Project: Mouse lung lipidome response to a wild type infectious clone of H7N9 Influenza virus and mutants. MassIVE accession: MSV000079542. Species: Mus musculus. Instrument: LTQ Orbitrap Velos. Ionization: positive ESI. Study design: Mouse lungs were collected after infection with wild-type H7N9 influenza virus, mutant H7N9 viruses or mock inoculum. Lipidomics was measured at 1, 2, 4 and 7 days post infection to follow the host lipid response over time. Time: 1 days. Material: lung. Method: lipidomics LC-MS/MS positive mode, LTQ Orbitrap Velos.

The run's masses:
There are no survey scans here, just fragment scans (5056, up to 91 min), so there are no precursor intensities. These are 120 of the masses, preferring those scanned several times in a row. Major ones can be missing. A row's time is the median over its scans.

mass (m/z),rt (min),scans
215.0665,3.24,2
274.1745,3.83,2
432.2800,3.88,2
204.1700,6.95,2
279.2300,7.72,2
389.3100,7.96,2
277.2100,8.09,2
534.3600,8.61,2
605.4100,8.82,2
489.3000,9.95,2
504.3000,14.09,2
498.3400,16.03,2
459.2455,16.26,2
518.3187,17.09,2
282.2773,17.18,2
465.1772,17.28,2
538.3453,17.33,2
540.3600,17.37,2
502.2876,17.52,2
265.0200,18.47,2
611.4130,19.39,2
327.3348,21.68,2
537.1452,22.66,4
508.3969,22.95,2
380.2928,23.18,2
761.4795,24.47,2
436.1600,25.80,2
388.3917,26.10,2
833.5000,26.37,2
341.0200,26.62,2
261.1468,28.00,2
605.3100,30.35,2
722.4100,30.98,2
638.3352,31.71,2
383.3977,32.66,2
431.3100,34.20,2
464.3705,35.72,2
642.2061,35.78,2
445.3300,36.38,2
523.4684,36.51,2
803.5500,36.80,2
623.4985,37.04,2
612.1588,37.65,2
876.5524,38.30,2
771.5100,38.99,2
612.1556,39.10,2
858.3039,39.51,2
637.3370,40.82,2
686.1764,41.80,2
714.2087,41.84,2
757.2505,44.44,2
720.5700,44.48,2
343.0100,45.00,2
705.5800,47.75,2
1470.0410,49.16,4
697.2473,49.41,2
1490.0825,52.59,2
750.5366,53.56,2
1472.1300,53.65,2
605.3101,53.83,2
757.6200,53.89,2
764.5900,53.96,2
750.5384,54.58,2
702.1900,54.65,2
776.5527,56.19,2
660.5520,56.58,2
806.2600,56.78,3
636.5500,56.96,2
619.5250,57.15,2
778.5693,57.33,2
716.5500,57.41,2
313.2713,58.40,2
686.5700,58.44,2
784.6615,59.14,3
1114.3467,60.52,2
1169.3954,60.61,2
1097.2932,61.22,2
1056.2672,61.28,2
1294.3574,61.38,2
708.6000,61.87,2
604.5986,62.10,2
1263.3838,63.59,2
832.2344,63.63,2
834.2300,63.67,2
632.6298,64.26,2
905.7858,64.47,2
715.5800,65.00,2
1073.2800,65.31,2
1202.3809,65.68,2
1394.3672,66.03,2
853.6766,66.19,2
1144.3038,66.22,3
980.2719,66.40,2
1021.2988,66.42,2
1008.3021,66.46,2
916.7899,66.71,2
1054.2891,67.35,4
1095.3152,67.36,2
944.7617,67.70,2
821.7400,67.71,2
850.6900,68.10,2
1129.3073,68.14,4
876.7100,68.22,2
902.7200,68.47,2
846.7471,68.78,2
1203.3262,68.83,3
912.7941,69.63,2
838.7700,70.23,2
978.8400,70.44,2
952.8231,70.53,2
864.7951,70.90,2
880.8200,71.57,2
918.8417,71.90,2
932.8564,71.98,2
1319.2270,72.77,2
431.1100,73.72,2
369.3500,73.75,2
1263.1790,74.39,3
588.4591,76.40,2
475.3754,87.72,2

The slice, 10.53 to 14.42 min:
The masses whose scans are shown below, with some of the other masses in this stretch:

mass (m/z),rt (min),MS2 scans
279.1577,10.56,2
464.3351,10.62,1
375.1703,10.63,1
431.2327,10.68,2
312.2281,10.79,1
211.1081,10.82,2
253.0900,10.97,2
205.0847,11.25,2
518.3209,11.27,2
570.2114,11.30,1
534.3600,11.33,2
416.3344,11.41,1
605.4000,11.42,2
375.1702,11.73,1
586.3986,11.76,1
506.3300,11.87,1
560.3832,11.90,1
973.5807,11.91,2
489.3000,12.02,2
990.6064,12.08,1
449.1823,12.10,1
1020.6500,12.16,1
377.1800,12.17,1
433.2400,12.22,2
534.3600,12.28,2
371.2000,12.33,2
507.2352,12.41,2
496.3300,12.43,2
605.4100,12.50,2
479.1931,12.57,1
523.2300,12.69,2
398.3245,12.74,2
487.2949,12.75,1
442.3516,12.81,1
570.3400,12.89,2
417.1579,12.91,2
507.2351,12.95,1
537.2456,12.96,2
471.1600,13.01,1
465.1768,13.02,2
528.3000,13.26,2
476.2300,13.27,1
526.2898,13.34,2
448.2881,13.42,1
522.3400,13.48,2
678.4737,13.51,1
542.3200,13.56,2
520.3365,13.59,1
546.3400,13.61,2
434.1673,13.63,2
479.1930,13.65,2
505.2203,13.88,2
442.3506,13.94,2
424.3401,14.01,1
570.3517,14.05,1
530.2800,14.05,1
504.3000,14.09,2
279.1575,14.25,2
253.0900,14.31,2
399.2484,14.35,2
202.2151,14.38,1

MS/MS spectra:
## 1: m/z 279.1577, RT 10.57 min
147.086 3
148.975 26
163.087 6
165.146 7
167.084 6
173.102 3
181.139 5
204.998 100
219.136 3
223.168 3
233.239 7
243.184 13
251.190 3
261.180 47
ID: Ion formula C16H23O4+; adduct and structure open. This scan alone may not settle the call. Much of the strong signal is not assigned to this ion.

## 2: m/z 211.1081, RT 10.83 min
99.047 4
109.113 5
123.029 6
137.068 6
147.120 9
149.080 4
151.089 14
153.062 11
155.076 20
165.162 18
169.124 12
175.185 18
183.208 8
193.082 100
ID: Best ion formula, uncertain: C8H20O4P+. This scan alone may not settle the call. Much of the strong signal is not assigned to this ion.

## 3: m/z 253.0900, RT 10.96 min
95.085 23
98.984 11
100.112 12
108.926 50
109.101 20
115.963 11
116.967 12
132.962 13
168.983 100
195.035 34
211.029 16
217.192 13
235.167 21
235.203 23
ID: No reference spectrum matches. No formula scored well. Fragments with one fitting formula: 109.101 C8H13+, 95.085 C7H11+.

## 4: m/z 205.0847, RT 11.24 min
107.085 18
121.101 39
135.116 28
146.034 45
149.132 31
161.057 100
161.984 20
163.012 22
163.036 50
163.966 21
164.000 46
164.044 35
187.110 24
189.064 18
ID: Best ion formula, uncertain: C12H13O3+. The call may need more than this one scan.

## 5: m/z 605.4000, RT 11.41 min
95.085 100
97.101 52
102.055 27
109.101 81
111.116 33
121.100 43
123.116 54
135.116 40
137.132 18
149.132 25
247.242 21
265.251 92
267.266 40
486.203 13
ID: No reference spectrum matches. No formula scored well. Fragments with one fitting formula: 149.132 C11H17+, 137.132 C10H17+, 135.116 C10H15+, 123.116 C9H15+, 121.100 C9H13+, 111.116 C8H15+, 109.101 C8H13+, 102.055 C4H8NO2+, 97.101 C7H13+, 95.085 C7H11+.

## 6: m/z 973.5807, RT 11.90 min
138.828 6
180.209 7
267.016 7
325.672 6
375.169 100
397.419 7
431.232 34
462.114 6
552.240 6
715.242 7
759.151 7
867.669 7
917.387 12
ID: Best ion formula, uncertain: C58H87O8P2+. This scan alone may not settle the call. (p = 0.82).
Fragment ions:
267.016 = C8H13O6P2+

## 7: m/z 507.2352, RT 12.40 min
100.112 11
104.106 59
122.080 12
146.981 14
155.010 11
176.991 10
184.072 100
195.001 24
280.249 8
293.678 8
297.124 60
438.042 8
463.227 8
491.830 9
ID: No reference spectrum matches. No formula scored well. Fragments with one fitting formula: 122.080 C4H12NO3+, 104.106 C5H14NO+, 100.112 C6H14N+.

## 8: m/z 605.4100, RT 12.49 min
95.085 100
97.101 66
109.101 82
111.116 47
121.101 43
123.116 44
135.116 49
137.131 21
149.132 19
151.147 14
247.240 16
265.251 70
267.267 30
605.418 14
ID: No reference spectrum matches. Candidate ion formulas, none certain: C34H57N2O7+, score 0.14. Fragments with one fitting formula: 151.147 C11H19+, 149.132 C11H17+, 135.116 C10H15+, 123.116 C9H15+, 121.101 C9H13+, 111.116 C8H15+, 109.101 C8H13+, 97.101 C7H13+, 95.085 C7H11+.

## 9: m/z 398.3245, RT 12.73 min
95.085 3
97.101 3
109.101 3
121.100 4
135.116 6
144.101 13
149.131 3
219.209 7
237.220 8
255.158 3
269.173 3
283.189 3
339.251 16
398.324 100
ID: Ion formula C23H44NO4+; adduct and structure open. (p = 1.00). Likely class: Fatty Acyls.
Fragment ions:
95.085 = C7H11+
97.101 = C7H13+
109.101 = C8H13+
121.100 = C9H13+
135.116 = C10H15+
144.101 = C7H14NO2+
149.131 = C11H17+
219.209 = C16H27+ (C7H17NO4 lost)
237.220 = C16H29O+ (C7H15NO3 lost)
255.158 = C14H23O4+ (C9H21N lost)
269.173 = C15H25O4+ (C8H19N lost)
283.189 = C16H27O4+ (C7H17N lost)
339.251 = C20H35O4+ (C3H9N lost)
398.324 = C23H44NO4+ precursor

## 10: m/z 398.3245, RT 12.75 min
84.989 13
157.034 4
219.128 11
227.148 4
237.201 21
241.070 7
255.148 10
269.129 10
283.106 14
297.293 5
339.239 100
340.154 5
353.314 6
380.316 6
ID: Best ion formula, uncertain: C23H44NO4+.

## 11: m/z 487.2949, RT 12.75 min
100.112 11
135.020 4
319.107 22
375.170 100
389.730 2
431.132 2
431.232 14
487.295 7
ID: Likely formula C29H43O4P ([M+H]+, ion C29H44O4P+). (p = 0.76). Likely class: Organic phosphoric acids and derivatives.
Structure candidates for C29H43O4P [M+H]+, most likely first:
CC(C)(C)c1cc2c(c(C(C)(C)C)c1)OP(=O)(O)Oc1c(cc(C(C)(C)C)cc1C(C)(C)C)C2: 0.32
other: 0.68
Fragment ions:
319.107 = C17H20O4P+ (C12H24 lost)
375.170 = C21H28O4P+ (C8H16 lost)
431.232 = C25H36O4P+ (C4H8 lost)
487.295 = C29H44O4P+ precursor

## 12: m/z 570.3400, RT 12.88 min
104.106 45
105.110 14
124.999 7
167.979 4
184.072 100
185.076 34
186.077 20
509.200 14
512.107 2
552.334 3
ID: Tentatively the lipid LPC 22:6 (C30H50NO7P, [M+H]+). What was isolated is the M+2 isotope of that ion. (p = 0.57)

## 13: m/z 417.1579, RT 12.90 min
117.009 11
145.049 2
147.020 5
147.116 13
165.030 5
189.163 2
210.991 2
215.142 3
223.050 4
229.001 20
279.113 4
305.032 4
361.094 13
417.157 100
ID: Likely formula C19H30O6P2 ([M+H]+, ion C19H31O6P2+). (p = 0.81).
Structure candidates for C19H30O6P2 [M+H]+, most likely first:
CC(C)(C)c1ccc(OP2OCC3(COP(O)OC3)CO2)c(C(C)(C)C)c1: 0.57
other: 0.43
Fragment ions:
147.020 = C5H8O3P+
147.116 = C11H15+
189.163 = C14H21+
210.991 = C5H9O5P2+
215.142 = C15H19O+
223.050 = C11H12O3P+ (C8H19O3P lost)
229.001 = C5H11O6P2+ (C14H20 lost)
279.113 = C15H20O3P+ (C4H11O3P lost)
305.032 = C11H15O6P2+ (C8H16 lost)
361.094 = C15H23O6P2+ (C4H8 lost)
417.157 = C19H31O6P2+ precursor

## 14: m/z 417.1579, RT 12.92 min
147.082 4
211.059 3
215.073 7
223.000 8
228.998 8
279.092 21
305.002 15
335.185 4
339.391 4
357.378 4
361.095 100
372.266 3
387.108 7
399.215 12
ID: Tentatively CC(C)(C)c1ccc(OP2OCC3(COP(O)OC3)CO2)c(C(C)(C)C)c1 (C19H30O6P2, [M+H]+). This scan alone may not settle the call. (p = 0.53).
Structure candidates for C19H30O6P2 [M+H]+, most likely first:
CC(C)(C)c1ccc(OP2OCC3(COP(O)OC3)CO2)c(C(C)(C)C)c1: 0.53
other: 0.47
Fragment ions:
361.095 = C15H23O6P2+ (C4H8 lost)

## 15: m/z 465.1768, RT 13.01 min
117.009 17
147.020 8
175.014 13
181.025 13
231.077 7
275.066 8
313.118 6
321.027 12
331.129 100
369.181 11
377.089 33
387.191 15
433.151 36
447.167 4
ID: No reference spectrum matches. Candidate ion formulas, none certain: C20H35O8P2+, score 0.62. The first would be C20H34O8P2 as [M+H]+. Under C20H35O8P2+: peaks explained: 433.151 C19H31O7P2+, 377.089 C15H23O7P2+, 369.181 C19H30O5P+, 321.027 C11H15O7P2+, 313.118 C15H22O5P+, 231.077 C10H16O4P+, 181.025 C5H10O5P+, 175.014 C6H8O4P+, 147.020 C5H8O3P+. Neutral losses: CH4O to 433.151.

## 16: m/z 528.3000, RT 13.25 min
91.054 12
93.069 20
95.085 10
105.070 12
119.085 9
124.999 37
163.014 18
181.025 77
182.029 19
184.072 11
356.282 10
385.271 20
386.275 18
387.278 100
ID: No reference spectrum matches. No formula scored well. Fragments with one fitting formula: 119.085 C9H11+, 105.070 C8H9+, 95.085 C7H11+, 93.069 C7H9+, 91.054 C7H7+.

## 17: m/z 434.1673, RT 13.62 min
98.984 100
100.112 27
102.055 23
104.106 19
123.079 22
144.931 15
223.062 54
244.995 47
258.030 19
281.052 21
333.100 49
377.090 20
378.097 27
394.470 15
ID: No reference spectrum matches. No formula scored well. Fragments with one fitting formula: 104.106 C5H14NO+, 102.055 C4H8NO2+, 100.112 C6H14N+.

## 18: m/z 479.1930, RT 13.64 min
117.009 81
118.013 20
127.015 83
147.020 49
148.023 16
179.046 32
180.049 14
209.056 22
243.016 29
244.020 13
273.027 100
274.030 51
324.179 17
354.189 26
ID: Likely formula C21H36O8P2 ([M+H]+, ion C21H37O8P2+). This scan alone may not settle the call. (p = 0.74).
Structure candidates for C21H36O8P2 [M+H]+, most likely first:
COP(=O)(OC)OCC1(CO)COP(Oc2ccc(C(C)(C)C)cc2C(C)(C)C)OC1 (in silico): 0.10
other: 0.90
Fragment ions:
127.015 = C2H8O4P+
147.020 = C5H8O3P+
179.046 = C6H12O4P+
209.056 = C7H14O5P+
243.016 = C6H13O6P2+
273.027 = C7H15O7P2+

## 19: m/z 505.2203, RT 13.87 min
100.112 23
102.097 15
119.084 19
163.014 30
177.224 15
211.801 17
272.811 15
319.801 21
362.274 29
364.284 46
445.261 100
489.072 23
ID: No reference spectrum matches. No formula scored well. Fragments with one fitting formula: 119.084 C9H11+, 100.112 C6H14N+.

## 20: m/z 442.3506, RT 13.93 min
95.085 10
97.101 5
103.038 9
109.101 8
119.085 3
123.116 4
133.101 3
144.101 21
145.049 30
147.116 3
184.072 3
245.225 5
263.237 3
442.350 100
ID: Best ion formula, uncertain: C25H48NO5+. (p = 0.59).
Fragment ions:
95.085 = C7H11+
97.101 = C7H13+
103.038 = C4H7O3+
109.101 = C8H13+
119.085 = C9H11+
123.116 = C9H15+
133.101 = C10H13+
144.101 = C7H14NO2+
145.049 = C6H9O4+
147.116 = C11H15+
263.237 = C18H31O+ (C7H17NO4 lost)
442.350 = C25H48NO5+ precursor

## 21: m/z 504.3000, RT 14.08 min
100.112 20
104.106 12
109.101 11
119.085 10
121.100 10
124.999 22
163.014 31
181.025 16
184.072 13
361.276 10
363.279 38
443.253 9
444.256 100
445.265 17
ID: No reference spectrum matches. No formula scored well. Fragments with one fitting formula: 121.100 C9H13+, 119.085 C9H11+, 109.101 C8H13+, 104.106 C5H14NO+, 100.112 C6H14N+.

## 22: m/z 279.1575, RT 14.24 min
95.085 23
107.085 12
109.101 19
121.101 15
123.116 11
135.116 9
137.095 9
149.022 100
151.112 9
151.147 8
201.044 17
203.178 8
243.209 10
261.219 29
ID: Likely formula C16H22O4 ([M+H]+, ion C16H23O4+). (p = 0.92). Likely class: Benzene and substituted derivatives.
Fragment ions:
95.085 = C7H11+ (C9H12O4 lost)
107.085 = C8H11+ (C8H12O4 lost)
109.101 = C8H13+ (C8H10O4 lost)
121.101 = C9H13+ (C7H10O4 lost)
123.116 = C9H15+ (C7H8O4 lost)
135.116 = C10H15+ (C6H8O4 lost)
137.095 = C9H13O+ (C7H10O3 lost)
149.022 = C8H5O3+ (C8H18O lost)
151.147 = C11H19+ (C5H4O4 lost)

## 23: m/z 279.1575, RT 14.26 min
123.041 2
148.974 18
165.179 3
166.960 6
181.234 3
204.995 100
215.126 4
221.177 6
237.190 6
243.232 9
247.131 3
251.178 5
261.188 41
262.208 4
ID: Ion formula C16H23O4+; adduct and structure open. This scan alone may not settle the call. Much of the strong signal is not assigned to this ion.

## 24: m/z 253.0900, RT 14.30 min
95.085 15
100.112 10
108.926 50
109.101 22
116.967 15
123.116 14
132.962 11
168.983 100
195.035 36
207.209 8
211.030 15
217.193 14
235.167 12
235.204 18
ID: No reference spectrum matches. No formula scored well. Fragments with one fitting formula: 123.116 C9H15+, 109.101 C8H13+, 95.085 C7H11+.

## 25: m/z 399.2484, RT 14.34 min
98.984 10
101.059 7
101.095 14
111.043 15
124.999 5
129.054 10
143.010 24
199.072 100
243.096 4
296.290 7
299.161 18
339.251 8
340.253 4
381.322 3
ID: [M+H]+ of C18H39O7P; probably Tri(butoxyethyl)phosphate, CCCCOCCOP(=O)(OCCOCCCC)OCCOCCCC or a near isomer. (p = 0.88). Likely class: Organic phosphoric acids and derivatives.
Structure candidates for C18H39O7P [M+H]+, most likely first:
Tri(butoxyethyl)phosphate, CCCCOCCOP(=O)(OCCOCCCC)OCCOCCCC: 0.45
other: 0.55
Fragment ions:
98.984 = H4O4P+
101.059 = C5H9O2+
101.095 = C6H13O+
111.043 = C6H7O2+
124.999 = C2H6O4P+
129.054 = C6H9O3+
143.010 = C2H8O5P+
199.072 = C6H16O5P+
299.161 = C12H28O6P+ (C6H12O lost)

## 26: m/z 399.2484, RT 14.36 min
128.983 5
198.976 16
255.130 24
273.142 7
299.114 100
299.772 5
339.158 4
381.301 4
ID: Ion formula C18H40O7P+; adduct and structure open. This scan alone may not settle the call. Much of the strong signal is not assigned to this ion.

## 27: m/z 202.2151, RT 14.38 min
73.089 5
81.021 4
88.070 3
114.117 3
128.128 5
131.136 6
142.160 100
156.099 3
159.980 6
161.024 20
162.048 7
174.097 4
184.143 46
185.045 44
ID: Best ion formula, uncertain: C12H28NO+. Much of the strong signal is not assigned to this ion.

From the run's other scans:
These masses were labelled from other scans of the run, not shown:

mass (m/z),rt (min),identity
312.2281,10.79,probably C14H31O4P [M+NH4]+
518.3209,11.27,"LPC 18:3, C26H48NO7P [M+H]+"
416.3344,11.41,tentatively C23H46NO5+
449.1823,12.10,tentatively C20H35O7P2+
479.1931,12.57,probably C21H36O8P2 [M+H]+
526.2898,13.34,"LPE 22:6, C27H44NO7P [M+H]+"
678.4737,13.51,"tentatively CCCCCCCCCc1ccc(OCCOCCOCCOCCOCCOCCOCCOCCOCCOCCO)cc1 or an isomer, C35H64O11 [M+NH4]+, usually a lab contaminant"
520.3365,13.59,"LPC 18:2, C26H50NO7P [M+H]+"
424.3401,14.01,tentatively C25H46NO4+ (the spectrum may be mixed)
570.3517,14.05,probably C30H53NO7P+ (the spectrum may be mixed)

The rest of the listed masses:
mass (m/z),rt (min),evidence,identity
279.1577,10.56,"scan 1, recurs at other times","probably C16H23O4+ (the spectrum may be mixed) (perhaps background, or a peak's tail)"
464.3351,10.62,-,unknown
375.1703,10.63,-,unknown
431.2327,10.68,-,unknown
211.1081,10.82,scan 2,tentatively C8H20O4P+ (the spectrum may be mixed)
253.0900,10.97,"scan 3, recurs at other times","unknown (perhaps background, or a peak's tail)"
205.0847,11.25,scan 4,tentatively C12H13O3+
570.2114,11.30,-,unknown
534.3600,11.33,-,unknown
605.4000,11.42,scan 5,unknown
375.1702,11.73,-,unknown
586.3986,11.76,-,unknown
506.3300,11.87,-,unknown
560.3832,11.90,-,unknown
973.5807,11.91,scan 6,tentatively C58H87O8P2+
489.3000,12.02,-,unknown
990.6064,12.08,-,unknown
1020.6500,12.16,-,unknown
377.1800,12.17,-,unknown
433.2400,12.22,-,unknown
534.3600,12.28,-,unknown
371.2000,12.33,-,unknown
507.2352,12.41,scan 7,unknown
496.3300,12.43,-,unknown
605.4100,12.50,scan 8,unknown
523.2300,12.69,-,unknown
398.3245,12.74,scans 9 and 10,C23H44NO4+
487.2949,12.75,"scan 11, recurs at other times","probably C29H43O4P [M+H]+ (perhaps background, or a peak's tail)"
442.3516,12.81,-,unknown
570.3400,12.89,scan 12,perhaps an isotope peak of C30H51NO7P+
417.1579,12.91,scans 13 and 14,"tentatively CC(C)(C)c1ccc(OP2OCC3(COP(O)OC3)CO2)c(C(C)(C)C)c1, C19H30O6P2 [M+H]+, usually a lab contaminant"
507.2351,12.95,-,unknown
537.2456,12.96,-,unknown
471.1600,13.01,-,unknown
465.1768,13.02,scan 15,unknown
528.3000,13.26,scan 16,unknown
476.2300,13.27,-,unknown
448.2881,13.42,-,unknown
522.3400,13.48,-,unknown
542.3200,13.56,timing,probably [M+Na]+ of the molecule that gives 520.3365 (LPC 18:2)
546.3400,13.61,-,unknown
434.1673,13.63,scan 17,unknown
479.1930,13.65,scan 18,probably C21H36O8P2 [M+H]+
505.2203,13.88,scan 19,unknown
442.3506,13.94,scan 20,tentatively C25H48NO5+
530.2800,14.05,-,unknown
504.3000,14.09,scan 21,unknown
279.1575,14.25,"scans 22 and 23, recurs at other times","probably C16H22O4 [M+H]+ (perhaps background, or a peak's tail)"
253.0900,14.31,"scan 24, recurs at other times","unknown (perhaps background, or a peak's tail)"
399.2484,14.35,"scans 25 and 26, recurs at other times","likely Tri(butoxyethyl)phosphate or an isomer, C18H39O7P [M+H]+, usually a lab contaminant (perhaps background, or a peak's tail)"
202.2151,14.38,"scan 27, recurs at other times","tentatively C12H28NO+ (the spectrum may be mixed) (perhaps background, or a peak's tail)"

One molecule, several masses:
- At 13.59 min, 2 masses probably come from one molecule, LPC 18:2 (C26H50NO7P): 520.3365 [M+H]+ and 542.3200 [M+Na]+.